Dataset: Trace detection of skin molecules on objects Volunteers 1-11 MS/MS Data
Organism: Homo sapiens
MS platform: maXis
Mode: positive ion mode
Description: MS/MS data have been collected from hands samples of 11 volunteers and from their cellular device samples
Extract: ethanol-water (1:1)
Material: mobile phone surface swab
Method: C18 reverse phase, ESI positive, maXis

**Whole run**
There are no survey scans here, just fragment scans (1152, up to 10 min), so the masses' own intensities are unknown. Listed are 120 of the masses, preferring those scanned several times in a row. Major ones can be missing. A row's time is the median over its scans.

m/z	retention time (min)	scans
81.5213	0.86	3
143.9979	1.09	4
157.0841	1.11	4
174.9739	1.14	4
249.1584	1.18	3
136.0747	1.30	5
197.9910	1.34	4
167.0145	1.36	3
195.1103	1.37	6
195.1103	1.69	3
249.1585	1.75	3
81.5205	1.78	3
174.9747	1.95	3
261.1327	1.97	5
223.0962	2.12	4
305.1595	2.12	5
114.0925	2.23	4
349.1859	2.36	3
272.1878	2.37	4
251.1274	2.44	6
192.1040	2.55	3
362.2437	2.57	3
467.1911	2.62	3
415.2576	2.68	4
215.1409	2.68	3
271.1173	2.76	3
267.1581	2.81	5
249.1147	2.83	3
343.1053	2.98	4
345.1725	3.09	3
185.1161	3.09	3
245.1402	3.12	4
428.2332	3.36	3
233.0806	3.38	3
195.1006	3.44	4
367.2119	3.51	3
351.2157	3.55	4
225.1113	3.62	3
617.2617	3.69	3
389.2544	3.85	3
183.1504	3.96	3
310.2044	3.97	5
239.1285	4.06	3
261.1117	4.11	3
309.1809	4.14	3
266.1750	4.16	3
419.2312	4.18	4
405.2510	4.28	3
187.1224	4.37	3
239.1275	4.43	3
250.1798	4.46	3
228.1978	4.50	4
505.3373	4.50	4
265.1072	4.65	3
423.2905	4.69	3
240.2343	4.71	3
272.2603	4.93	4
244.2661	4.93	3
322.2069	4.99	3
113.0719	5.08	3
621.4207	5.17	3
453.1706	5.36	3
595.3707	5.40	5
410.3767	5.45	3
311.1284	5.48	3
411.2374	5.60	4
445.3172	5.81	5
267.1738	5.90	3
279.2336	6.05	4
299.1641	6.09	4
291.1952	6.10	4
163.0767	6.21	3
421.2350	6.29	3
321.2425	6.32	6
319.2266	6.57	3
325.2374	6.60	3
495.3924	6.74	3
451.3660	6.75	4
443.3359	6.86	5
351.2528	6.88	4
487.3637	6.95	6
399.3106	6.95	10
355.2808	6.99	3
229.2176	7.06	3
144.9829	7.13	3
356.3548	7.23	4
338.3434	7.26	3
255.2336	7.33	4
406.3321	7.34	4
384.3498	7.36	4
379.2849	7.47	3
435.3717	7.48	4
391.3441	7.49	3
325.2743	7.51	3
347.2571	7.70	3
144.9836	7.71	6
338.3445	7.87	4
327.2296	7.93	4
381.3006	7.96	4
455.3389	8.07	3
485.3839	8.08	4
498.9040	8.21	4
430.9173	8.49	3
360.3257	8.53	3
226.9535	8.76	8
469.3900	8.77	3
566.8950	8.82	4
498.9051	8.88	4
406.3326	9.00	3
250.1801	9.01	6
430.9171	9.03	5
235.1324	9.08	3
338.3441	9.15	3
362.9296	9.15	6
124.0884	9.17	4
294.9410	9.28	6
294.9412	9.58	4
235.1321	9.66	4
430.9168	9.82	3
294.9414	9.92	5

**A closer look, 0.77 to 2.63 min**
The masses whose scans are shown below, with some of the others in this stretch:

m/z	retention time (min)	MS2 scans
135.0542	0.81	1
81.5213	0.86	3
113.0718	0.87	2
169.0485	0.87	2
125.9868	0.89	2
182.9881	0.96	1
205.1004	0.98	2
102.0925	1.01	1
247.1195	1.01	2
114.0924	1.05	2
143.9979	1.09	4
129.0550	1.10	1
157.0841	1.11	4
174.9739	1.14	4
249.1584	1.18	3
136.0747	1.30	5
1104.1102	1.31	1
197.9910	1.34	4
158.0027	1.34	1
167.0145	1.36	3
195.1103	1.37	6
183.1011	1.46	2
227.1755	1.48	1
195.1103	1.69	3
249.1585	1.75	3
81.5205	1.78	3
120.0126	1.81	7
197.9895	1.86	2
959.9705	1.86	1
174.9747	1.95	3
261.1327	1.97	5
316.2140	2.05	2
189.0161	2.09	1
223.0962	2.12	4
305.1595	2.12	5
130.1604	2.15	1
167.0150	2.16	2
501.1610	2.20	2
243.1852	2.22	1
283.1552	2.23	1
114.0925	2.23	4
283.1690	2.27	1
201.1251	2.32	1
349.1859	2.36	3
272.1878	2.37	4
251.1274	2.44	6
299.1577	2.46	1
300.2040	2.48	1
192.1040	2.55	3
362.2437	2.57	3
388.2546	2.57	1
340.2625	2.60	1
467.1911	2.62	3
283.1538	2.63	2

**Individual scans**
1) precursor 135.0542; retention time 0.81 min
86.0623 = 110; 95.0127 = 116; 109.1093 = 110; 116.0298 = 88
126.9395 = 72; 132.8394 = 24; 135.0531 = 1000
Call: Composition C5H8N2NaO+; not identified further. Another ion of the same compound would help confirm this.

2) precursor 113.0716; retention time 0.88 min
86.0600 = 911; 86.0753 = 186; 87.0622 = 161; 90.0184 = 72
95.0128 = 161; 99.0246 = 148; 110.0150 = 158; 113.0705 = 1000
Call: Composition C5H9N2O+; not identified further. This scan alone may not settle the call.
Annotated peaks:
- 86.0600 = C4H8NO+
- 113.0705 = precursor
Possible structures for C5H8N2O [M+H]+ (probability):
- morpholine-3-carbonitrile, N#CC1COCCN1 (13%)
- not listed (87%)

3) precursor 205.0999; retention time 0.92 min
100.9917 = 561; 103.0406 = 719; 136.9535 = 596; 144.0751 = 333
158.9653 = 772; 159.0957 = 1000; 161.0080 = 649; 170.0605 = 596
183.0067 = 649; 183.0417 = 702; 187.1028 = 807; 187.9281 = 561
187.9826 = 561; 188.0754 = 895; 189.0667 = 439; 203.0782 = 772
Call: Composition C11H13N2O2+; not identified further. This scan alone may not settle the call. Some main peaks are unassigned, so the spectrum may be mixed.

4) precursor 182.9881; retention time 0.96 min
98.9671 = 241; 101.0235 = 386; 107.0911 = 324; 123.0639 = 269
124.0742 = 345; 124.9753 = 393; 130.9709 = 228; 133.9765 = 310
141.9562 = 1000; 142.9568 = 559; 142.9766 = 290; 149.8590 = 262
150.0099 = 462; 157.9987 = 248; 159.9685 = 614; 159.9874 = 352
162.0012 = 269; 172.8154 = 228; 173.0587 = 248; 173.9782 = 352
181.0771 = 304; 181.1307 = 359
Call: Unassigned.

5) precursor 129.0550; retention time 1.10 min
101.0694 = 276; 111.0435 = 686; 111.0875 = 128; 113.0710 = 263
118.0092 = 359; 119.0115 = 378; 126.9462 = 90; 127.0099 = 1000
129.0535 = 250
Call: Neutral losses: H2O to 111.0435.

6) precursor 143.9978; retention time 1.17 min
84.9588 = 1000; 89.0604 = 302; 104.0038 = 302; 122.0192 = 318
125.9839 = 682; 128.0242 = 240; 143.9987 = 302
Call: Likely inorganic or metal-containing ion. This scan alone may not settle the call.

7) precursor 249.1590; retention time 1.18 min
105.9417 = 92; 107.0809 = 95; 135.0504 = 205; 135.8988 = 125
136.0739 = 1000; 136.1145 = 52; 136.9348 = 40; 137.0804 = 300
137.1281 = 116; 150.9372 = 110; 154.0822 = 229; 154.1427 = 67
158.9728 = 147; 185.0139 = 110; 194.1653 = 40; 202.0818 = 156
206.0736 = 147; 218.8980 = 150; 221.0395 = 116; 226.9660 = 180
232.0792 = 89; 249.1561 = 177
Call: Tentative composition C12H22N2NaO2+. Another ion of the same compound would help confirm this.

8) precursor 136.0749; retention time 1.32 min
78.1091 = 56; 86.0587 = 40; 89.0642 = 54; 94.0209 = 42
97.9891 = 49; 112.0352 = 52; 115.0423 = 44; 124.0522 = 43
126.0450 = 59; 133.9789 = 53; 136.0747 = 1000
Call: Tentative composition C6H11NNaO+. Another ion of the same compound would help confirm this.

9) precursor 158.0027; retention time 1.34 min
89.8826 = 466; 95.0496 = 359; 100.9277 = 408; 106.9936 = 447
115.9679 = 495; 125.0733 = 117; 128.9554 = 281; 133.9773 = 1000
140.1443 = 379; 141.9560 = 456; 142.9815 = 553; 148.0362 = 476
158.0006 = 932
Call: Not annotated.

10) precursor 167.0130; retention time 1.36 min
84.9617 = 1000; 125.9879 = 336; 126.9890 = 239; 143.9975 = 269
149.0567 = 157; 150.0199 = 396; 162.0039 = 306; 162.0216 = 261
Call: Likely inorganic or metal-containing ion.

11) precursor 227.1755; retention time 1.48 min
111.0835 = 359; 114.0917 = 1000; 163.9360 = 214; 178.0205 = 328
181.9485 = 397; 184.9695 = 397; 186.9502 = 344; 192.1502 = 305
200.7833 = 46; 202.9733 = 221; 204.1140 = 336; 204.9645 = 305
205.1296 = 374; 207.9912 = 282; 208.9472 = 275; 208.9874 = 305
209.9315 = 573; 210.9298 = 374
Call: Tentative composition C12H23N2O2+. This scan alone may not settle the call. Some main peaks are unassigned, so the spectrum may be mixed.

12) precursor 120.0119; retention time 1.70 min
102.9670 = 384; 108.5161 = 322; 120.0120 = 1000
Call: Tentative composition C3H6NO2S+. This scan alone may not settle the call.

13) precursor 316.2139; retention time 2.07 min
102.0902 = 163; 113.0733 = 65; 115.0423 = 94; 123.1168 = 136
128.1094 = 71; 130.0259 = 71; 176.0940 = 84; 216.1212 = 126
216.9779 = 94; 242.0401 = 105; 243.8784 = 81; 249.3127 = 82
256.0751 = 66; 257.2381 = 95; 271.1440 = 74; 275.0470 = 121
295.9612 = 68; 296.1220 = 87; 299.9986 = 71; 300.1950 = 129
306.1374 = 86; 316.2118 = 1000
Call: Tentative composition C16H30NO5+. This scan alone may not settle the call.

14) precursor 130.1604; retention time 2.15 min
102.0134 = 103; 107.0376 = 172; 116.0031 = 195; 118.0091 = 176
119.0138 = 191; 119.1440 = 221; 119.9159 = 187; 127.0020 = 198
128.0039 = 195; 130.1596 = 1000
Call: Tentative composition C8H20N+. Some main peaks are unassigned, so the spectrum may be mixed.

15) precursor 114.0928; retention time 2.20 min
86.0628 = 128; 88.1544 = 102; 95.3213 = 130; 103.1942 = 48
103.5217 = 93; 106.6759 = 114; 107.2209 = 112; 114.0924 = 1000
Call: Composition C6H12NO+; not identified further. This scan alone may not settle the call.

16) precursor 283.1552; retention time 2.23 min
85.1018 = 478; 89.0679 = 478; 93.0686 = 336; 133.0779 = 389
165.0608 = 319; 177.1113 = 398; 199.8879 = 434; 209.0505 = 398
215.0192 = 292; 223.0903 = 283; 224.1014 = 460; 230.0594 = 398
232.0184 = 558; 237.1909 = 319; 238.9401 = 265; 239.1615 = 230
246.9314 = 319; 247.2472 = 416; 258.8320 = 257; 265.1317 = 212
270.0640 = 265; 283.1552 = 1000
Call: Neutral losses: CO2 to 239.1615. Low-mass fragments fit 85.1018 C6H13+.

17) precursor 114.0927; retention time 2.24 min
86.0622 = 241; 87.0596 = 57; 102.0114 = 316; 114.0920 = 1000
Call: Tentative composition C6H12NO+.

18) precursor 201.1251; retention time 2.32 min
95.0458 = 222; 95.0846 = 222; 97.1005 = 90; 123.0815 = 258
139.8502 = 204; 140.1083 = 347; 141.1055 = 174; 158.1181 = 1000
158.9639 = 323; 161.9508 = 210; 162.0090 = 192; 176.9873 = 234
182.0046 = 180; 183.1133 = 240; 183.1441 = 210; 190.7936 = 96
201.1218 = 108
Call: Composition C9H17N2O3+; not identified further.

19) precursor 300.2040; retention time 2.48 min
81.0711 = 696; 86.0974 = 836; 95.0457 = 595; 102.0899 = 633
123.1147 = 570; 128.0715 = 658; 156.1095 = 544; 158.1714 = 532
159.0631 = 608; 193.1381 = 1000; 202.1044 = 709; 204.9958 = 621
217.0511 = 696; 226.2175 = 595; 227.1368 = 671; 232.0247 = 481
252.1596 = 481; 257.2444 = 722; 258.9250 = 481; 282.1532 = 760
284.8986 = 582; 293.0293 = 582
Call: Low-mass fragments fit 86.0974 C5H12N+. Commonly read as 86.0974 (leucine or isoleucine immonium), though other structures fit.

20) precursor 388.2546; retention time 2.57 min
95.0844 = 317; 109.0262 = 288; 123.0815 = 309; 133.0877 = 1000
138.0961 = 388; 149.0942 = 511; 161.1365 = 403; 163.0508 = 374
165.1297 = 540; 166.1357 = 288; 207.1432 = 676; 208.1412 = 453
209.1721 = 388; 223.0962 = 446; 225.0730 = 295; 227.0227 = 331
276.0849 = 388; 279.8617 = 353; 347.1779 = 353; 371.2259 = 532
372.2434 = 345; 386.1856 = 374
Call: Neutral losses: NH3 to 371.2259. Low-mass fragments fit 123.0815 C8H11O+.

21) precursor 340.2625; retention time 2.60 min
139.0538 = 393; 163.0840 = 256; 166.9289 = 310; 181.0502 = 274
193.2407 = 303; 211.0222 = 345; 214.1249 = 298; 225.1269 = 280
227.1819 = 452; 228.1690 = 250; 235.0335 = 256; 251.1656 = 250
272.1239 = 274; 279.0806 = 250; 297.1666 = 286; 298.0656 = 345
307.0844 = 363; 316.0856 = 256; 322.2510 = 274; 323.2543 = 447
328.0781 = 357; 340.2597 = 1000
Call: Tentative composition C18H34N3O3+. The call may need more than this one scan. Some main peaks are unassigned, so the spectrum may be mixed.

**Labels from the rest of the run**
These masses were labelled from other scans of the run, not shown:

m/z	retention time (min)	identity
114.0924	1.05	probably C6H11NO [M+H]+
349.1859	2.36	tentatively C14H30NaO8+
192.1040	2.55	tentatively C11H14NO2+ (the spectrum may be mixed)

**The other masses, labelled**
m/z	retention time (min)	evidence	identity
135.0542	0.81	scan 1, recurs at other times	probably C5H8N2NaO+ (perhaps background, or a peak's tail)
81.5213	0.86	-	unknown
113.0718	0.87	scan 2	probably C5H9N2O+
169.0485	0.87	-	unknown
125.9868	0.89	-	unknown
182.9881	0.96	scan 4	unknown
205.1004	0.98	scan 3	probably C11H13N2O2+ (the spectrum may be mixed)
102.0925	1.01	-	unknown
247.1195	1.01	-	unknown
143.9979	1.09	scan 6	probably an inorganic or metal-containing ion
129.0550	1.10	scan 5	unknown
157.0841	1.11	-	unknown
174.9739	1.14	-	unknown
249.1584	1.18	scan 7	tentatively C12H22N2NaO2+
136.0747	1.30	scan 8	tentatively C6H11NNaO+
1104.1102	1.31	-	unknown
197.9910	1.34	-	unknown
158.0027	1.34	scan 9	unknown
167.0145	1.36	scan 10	probably an inorganic or metal-containing ion
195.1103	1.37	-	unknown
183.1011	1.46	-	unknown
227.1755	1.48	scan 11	tentatively C12H23N2O2+ (the spectrum may be mixed)
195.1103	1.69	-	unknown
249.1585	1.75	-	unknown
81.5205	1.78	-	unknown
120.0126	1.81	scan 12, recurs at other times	tentatively C3H6NO2S+ (perhaps background, or a peak's tail)
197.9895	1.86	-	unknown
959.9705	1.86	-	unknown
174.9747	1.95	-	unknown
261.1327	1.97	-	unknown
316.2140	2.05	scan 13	tentatively C16H30NO5+
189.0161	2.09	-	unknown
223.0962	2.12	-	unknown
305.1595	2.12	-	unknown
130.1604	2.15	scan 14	tentatively C8H20N+ (the spectrum may be mixed)
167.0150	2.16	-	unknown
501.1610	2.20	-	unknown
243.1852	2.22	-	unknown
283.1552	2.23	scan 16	unknown
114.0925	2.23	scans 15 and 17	probably C6H12NO+
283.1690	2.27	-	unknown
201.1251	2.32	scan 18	probably C9H17N2O3+
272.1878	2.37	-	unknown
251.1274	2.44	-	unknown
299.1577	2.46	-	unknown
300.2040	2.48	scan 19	unknown
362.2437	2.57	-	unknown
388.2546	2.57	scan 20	unknown
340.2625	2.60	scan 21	tentatively C18H34N3O3+ (the spectrum may be mixed)
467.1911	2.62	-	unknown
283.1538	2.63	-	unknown